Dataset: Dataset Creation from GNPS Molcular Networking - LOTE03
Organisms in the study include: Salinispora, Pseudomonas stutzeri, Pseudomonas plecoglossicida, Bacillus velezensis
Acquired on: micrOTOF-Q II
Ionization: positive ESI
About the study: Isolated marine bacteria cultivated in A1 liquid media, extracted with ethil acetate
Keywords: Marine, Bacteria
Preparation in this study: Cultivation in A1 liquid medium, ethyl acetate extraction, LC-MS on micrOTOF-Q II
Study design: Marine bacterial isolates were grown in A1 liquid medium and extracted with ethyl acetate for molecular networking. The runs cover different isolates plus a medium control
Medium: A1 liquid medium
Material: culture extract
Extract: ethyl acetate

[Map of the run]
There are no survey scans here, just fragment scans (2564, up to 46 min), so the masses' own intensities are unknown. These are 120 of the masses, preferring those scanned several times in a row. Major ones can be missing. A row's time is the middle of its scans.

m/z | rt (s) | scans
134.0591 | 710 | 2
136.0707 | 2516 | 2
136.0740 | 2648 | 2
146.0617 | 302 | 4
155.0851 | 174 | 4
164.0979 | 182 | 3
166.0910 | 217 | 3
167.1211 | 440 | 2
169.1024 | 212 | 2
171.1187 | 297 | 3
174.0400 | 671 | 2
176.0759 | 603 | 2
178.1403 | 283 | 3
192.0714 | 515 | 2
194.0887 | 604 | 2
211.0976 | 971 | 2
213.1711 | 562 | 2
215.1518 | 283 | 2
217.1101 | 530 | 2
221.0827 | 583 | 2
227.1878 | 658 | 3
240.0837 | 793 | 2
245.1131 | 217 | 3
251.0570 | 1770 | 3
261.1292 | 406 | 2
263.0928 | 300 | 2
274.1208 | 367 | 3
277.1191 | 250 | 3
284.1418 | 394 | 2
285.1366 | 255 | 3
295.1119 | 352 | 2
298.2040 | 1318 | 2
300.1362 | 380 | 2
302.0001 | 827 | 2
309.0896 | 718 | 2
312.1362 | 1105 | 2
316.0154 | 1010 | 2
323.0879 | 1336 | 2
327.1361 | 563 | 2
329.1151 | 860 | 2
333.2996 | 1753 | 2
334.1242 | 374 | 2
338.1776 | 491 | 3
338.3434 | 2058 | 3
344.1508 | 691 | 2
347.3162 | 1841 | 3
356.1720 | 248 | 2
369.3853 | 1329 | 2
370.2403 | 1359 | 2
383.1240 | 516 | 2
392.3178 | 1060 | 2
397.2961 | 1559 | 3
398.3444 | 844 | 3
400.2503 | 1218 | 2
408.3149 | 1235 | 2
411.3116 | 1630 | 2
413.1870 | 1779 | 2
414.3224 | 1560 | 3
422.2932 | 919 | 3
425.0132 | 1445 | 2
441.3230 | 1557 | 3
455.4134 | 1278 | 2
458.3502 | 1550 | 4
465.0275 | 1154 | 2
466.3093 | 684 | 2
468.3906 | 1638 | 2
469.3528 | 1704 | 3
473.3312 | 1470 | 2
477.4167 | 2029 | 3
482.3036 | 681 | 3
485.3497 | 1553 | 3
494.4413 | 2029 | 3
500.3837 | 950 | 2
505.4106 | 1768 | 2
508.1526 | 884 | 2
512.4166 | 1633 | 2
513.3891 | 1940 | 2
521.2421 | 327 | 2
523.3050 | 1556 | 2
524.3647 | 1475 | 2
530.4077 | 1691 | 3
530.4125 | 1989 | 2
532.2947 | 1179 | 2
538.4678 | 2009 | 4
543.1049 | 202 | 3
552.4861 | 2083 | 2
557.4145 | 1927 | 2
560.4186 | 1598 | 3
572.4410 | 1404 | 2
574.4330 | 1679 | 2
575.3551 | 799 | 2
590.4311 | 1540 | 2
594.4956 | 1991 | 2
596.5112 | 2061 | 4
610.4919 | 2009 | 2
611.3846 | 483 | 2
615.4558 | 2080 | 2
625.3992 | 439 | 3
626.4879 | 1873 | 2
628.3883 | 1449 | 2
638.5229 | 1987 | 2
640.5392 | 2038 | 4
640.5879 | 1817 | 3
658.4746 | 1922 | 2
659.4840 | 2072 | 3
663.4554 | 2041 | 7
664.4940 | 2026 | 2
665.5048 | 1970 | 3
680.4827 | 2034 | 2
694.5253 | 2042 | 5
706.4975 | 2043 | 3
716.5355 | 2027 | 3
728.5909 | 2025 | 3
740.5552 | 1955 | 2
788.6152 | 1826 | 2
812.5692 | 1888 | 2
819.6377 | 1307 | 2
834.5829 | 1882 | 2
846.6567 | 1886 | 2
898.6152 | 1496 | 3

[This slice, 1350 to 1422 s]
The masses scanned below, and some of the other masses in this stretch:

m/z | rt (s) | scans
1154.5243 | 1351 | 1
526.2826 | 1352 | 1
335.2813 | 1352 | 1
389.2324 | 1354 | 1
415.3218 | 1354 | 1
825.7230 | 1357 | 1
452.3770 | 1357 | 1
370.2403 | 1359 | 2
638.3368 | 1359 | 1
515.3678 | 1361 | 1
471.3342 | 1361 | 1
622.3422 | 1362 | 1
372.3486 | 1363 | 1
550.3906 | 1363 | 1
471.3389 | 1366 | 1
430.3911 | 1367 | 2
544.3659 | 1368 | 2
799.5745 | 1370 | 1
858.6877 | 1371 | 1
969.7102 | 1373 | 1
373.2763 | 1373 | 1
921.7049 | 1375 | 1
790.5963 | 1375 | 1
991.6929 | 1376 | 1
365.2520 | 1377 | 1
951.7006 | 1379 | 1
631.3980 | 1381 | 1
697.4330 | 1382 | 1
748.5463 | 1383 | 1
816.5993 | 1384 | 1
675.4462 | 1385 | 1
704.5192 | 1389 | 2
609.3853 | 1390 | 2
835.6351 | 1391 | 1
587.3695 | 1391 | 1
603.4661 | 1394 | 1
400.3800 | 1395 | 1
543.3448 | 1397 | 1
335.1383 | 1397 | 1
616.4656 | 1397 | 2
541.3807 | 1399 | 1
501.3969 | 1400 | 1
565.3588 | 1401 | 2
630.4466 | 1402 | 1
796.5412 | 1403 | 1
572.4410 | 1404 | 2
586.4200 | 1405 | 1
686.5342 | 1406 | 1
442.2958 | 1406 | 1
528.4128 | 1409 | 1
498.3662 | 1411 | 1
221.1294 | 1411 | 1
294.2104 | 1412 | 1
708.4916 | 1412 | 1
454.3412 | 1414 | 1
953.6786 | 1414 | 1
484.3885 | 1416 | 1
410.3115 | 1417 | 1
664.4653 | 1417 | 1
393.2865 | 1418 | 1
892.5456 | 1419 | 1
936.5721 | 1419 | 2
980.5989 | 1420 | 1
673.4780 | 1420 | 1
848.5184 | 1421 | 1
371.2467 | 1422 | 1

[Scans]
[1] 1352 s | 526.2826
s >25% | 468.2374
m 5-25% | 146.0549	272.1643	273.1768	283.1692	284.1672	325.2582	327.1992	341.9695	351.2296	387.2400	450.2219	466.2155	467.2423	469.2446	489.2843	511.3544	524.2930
Not annotated.

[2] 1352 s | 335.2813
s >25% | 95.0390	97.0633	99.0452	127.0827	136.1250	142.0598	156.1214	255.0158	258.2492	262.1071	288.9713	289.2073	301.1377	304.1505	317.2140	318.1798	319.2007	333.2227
Not annotated.

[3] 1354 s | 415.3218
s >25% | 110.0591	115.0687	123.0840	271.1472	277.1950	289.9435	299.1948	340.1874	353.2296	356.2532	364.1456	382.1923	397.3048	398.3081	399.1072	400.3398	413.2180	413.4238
Ion formula probably C27H43O3+. Some main peaks are unassigned, so the spectrum may be mixed.

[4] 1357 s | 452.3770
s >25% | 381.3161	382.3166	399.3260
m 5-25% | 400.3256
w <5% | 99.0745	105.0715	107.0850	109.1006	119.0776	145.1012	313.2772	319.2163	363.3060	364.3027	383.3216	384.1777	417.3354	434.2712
Ion formula probably C27H50NO4+. (p = 0.66).
Possible structures for C27H46O4 [M+NH4]+ (probability): 7alpha,12alpha,24-trihydroxy-5beta-cholestan-3-one, CC(C)C(O)CCC(C)C1CCC2C3C(O)CC4CC(=O)CCC4(C)C3CC(O)C12C 0.04; 5alpha-Cholest-25-ene-3alpha,7alpha,12alpha,26-tetrol, CC(=CO)CCCC(C)C1CCC2C3C(O)CC4CC(O)CCC4(C)C3CC(O)C12C 0.04; 3alpha,12alpha,25-Trihydroxy-5beta-cholestan-7-one, CC(CCCC(C)(C)O)C1CCC2C3C(=O)CC4CC(O)CCC4(C)C3CC(O)C12C 0.03; other 0.89
Fragment ions: m/z 400.3256 C26H42NO2+; m/z 399.3260 C27H43O2+ (2 H2O + NH3 lost); m/z 381.3161 C27H41O+; m/z 363.3060 C27H39+

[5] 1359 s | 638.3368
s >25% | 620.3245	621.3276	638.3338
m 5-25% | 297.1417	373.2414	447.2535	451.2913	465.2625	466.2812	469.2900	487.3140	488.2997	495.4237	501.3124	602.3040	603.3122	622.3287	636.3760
Neutral losses: H2O to 620.3245. Candidate ion formulas, none certain: C29H53NO12P+, score 0.35; C34H49NNaO9+, score 0.16; C31H53KNO10+, score 0.11.

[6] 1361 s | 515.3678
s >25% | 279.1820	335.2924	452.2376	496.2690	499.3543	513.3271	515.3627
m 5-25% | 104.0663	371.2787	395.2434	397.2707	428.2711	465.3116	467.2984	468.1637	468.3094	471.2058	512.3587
Unknown.

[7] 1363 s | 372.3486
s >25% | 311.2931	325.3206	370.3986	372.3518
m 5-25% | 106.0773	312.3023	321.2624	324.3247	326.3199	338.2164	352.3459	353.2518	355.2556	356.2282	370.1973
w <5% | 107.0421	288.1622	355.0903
Ion formula probably C22H46NO3+.

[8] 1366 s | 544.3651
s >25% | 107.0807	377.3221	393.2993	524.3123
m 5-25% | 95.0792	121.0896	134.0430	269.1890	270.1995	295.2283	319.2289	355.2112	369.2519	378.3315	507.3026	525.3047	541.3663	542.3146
Small ions: 107.0807 C3H11N2O2+.

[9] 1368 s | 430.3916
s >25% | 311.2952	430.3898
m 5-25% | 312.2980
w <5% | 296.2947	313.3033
Tentatively bis(2-hydroxyethyl)-methyl-(2-octadecanoyloxyethyl)azanium, CCCCCCCCCCCCCCCCCC(=O)OCC[N+](C)(CCO)CCO or a related isomer (C25H52NO4, [M]+). (p = 0.62).
Fragment ions: m/z 430.3898 precursor; m/z 311.2952 C20H39O2+

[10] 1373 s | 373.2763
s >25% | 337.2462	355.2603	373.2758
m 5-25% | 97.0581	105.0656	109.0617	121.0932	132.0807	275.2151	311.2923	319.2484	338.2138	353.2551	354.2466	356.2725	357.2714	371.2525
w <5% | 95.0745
Ion formula probably C24H37O3+.

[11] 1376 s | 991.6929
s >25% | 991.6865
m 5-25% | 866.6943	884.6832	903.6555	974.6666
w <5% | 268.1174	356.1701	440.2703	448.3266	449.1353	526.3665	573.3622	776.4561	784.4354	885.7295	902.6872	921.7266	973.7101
Neutral losses: NH3 to 974.6666.

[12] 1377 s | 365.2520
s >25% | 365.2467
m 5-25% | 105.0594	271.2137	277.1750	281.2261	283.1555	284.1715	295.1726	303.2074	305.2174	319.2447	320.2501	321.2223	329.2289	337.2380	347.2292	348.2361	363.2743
Neutral losses: 2 H2O to 329.2289, CH2O2 to 319.2447.

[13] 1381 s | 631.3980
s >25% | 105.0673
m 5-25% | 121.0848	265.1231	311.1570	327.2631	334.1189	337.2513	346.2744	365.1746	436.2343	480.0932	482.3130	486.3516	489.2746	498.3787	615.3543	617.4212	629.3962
Small ions: 121.0848 C5H13O3+.

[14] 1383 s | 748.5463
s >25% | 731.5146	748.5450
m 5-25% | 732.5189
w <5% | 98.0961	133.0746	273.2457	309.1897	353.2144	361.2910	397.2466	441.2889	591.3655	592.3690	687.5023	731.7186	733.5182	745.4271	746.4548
Neutral losses: NH3 to 731.5146. Small ions: 98.0961 C6H12N+.

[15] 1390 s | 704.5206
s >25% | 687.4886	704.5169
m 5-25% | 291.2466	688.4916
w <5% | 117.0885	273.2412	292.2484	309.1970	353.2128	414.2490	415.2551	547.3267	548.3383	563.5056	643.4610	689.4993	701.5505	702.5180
Neutral losses: NH3 to 687.4886. Candidate ion formulas, none certain: C38H75NO8P+, score 0.12.

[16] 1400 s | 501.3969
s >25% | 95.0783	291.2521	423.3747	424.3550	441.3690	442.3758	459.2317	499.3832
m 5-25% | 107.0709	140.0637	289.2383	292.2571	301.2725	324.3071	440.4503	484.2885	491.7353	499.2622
Ion formula probably C32H53O4+. Some main peaks are unassigned, so the spectrum may be mixed.

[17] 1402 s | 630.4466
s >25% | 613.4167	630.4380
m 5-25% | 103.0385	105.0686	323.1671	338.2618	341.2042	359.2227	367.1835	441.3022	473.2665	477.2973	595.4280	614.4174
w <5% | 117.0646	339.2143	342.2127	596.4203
Neutral losses: NH3 to 613.4167. Small ions: 117.0646 C4H9N2O2+, 103.0385 C4H7O3+. Candidate ion formulas, none certain: C36H60N3O6+, score 0.18.

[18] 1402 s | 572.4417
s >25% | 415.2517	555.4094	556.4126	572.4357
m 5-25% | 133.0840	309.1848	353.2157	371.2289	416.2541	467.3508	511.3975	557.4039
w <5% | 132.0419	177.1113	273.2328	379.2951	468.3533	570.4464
Ion C28H62NO10+, likely [M+NH4]+ of C28H58O10; structure open. (p = 0.81). Likely class: Organooxygen compounds.
Possible structures for C28H58O10 [M+NH4]+ (probability): CCCCCCCCCCOCCOCCOCCOCCOCCOCCOCCOCCOCCO 0.49; CC(C)CCCCCCCOCCOCCOCCOCCOCCOCCOCCOCCOCCO 0.04; other 0.47
Fragment ions: m/z 572.4357 precursor; m/z 555.4094 C28H59O10+ (NH3 lost); m/z 415.2517 C18H39O10+; m/z 371.2289 C16H35O9+

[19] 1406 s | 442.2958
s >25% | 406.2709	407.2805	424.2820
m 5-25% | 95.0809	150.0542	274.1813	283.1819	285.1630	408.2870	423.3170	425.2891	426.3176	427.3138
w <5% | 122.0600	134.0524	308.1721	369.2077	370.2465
Ion formula probably C27H40NO4+. (p = 0.58).
Fragment ions: m/z 424.2820 C27H38NO3+ (H2O lost); m/z 406.2709 C27H36NO2+ (2 H2O lost); m/z 274.1813 C17H24NO2+; m/z 150.0542 C8H8NO2+; m/z 122.0600 C7H8NO+

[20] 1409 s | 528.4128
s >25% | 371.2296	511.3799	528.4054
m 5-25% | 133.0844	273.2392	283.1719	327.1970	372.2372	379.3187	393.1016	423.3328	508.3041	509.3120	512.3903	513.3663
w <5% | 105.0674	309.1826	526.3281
Ion C26H58NO9+, likely [M+NH4]+ of C26H54O9; structure open. (p = 0.93). Likely class: Organooxygen compounds. A better scan would help confirm this.
Possible structures for C26H54O9 [M+NH4]+ (probability): CCCCCCCCCCOCCOCCOCCOCCOCCOCCOCCOCCO 0.43; CC(C)CCCCCCCOCCOCCOCCOCCOCCOCCOCCOCCO 0.04; CCCCCC(CCC)COCCOCCOCCOCCOCCOCCOCCOCCO 0.04; other 0.49
Fragment ions: m/z 528.4054 precursor; m/z 511.3799 C26H55O9+ (NH3 lost); m/z 423.3328 C22H47O7+; m/z 379.3187 C24H43O3+; m/z 371.2296 C16H35O9+

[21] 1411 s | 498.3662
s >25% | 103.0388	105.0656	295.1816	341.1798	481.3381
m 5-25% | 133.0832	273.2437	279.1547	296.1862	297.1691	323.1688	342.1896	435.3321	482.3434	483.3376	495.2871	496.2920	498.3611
Neutral losses: NH3 to 481.3381. Small ions: 103.0388 C4H7O3+.

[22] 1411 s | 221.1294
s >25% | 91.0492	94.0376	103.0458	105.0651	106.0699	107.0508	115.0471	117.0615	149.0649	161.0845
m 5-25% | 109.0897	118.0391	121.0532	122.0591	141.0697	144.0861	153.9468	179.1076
Ion formula probably C12H17N2O2+. Some main peaks are unassigned, so the spectrum may be mixed.

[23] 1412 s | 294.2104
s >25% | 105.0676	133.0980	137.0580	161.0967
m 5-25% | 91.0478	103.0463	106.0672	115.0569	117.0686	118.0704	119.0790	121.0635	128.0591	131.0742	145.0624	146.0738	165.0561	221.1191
Ion formula probably C17H28NO3+. A better scan would help confirm this. Some main peaks are unassigned, so the spectrum may be mixed.

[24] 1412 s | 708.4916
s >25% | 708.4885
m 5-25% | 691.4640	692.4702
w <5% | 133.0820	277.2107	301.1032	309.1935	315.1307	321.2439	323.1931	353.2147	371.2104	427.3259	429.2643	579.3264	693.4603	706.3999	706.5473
Ion formula probably C36H70NO12+. (p = 0.67).
Possible structures for C36H66O12 [M+NH4]+ (probability): Octoxynol-11, CC(C)(C)CC(C)(C)c1ccc(OCCOCCOCCOCCOCCOCCOCCOCCOCCOCCOCCO)cc1 0.30; CCCCCCCCc1ccc(OCCOCCOCCOCCOCCOCCOCCOCCOCCOCCOCCO)cc1 0.25; other 0.45
Fragment ions: m/z 708.4885 precursor; m/z 691.4640 C36H67O12+ (NH3 lost); m/z 321.2439 C20H33O3+

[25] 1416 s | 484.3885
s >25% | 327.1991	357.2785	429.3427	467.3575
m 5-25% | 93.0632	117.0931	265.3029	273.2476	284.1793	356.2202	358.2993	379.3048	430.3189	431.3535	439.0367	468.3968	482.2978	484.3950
Ion formula C24H54NO8+; adduct and structure open. (p = 0.92). Likely class: Organooxygen compounds. A better scan would help confirm this.
Fragment ions: m/z 467.3575 C24H51O8+ (NH3 lost); m/z 379.3048 C20H43O6+; m/z 327.1991 C14H31O8+

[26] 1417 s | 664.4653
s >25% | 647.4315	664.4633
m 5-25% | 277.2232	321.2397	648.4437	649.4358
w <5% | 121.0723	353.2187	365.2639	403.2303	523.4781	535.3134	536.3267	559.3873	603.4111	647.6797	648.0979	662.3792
Ion C34H66NO11+, likely [M+NH4]+ of C34H62O11; structure open. (p = 0.90).
Possible structures for C34H62O11 [M+NH4]+ (probability): Oxtoxynol-10, CC(C)(C)CC(C)(C)c1ccc(OCCOCCOCCOCCOCCOCCOCCOCCOCCOCCO)cc1 0.48; CCCCCC(C)(C)c1ccc(OCCOCCOCCOCCOCCOCCOCCOCCOCCOCCO)cc1 0.07; CCCCCCCCc1ccc(OCCOCCOCCOCCOCCOCCOCCOCCOCCOCCO)cc1 0.04; CCCCCCCCc1ccccc1OCCOCCOCCOCCOCCOCCOCCOCCOCCOCCO 0.04; other 0.37
Fragment ions: m/z 664.4633 precursor; m/z 647.4315 C34H63O11+ (NH3 lost); m/z 603.4111 C32H59O10+ (C2H7NO lost); m/z 535.3134 C26H47O11+; m/z 403.2303 C20H35O8+; m/z 353.2187 C16H33O8+; m/z 321.2397 C20H33O3+

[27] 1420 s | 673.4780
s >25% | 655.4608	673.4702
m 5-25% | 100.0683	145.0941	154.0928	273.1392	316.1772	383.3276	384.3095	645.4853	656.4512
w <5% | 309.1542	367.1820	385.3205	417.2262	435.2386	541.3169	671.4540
Neutral losses: NH3 to 656.4512, H2O to 655.4608, CO to 645.4853. Candidate ion formulas, none certain: C34H65N4O9+, score 0.40.

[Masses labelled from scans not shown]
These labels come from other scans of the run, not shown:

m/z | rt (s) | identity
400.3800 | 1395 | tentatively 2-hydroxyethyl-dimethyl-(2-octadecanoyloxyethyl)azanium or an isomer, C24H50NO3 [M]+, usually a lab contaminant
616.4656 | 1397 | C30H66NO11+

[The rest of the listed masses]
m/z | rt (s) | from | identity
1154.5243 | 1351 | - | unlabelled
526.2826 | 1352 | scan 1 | unlabelled
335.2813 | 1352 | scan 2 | unlabelled
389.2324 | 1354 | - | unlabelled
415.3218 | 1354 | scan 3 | tentatively C27H43O3+ (the spectrum may be mixed)
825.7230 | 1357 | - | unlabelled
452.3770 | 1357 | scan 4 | tentatively C27H50NO4+
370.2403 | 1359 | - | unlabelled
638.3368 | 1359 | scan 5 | unlabelled
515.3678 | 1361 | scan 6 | unlabelled
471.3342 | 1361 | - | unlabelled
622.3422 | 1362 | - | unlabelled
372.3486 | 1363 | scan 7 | tentatively C22H46NO3+
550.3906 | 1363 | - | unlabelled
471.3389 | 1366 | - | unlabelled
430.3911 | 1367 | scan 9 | tentatively bis(2-hydroxyethyl)-methyl-(2-octadecanoyloxyethyl)azanium or an isomer, C25H52NO4 [M]+, usually a lab contaminant
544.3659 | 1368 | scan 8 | unlabelled
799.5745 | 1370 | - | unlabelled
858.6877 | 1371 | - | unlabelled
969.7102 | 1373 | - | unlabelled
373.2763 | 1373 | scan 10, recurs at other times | tentatively C24H37O3+ (perhaps background, or a peak's tail)
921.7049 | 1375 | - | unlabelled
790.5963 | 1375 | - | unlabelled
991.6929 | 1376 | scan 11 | unlabelled
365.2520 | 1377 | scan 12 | unlabelled
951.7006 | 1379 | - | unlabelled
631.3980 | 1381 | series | likely an ethoxylated polymer, one of a series with steps of C2H4O
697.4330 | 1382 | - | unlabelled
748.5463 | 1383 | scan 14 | unlabelled
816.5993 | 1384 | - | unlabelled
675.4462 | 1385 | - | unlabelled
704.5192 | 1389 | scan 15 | unlabelled
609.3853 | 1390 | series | likely an ethoxylated polymer, one of a series with steps of C2H4O
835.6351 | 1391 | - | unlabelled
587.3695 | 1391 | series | likely an ethoxylated polymer, one of a series with steps of C2H4O
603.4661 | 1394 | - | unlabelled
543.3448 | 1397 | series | likely an ethoxylated polymer, one of a series with steps of C2H4O
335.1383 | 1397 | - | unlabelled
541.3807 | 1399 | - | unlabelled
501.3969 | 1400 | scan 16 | tentatively C32H53O4+ (the spectrum may be mixed)
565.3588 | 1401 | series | likely an ethoxylated polymer, one of a series with steps of C2H4O
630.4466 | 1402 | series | likely an ethoxylated polymer, one of a series with steps of C2H4O
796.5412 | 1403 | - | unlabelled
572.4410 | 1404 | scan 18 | probably C28H58O10 [M+NH4]+
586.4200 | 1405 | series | likely an ethoxylated polymer, one of a series with steps of C2H4O
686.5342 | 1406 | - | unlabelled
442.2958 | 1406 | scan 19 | tentatively C27H40NO4+
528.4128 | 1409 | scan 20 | probably C26H54O9 [M+NH4]+
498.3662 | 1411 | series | likely an ethoxylated polymer, one of a series with steps of C2H4O
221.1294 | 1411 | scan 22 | tentatively C12H17N2O2+ (the spectrum may be mixed)
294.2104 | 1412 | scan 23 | tentatively C17H28NO3+ (the spectrum may be mixed)
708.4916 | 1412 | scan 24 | tentatively C36H70NO12+, in a PEG-type series, so probably a contaminant
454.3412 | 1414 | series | likely an ethoxylated polymer, one of a series with steps of C2H4O
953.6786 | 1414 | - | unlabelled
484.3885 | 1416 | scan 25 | probably C24H54NO8+
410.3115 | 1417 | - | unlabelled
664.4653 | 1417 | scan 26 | probably C34H62O11 [M+NH4]+, in a PEG-type series, so probably a contaminant
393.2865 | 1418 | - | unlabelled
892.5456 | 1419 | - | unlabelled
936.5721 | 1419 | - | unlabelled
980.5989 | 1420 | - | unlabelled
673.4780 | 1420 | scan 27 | unlabelled
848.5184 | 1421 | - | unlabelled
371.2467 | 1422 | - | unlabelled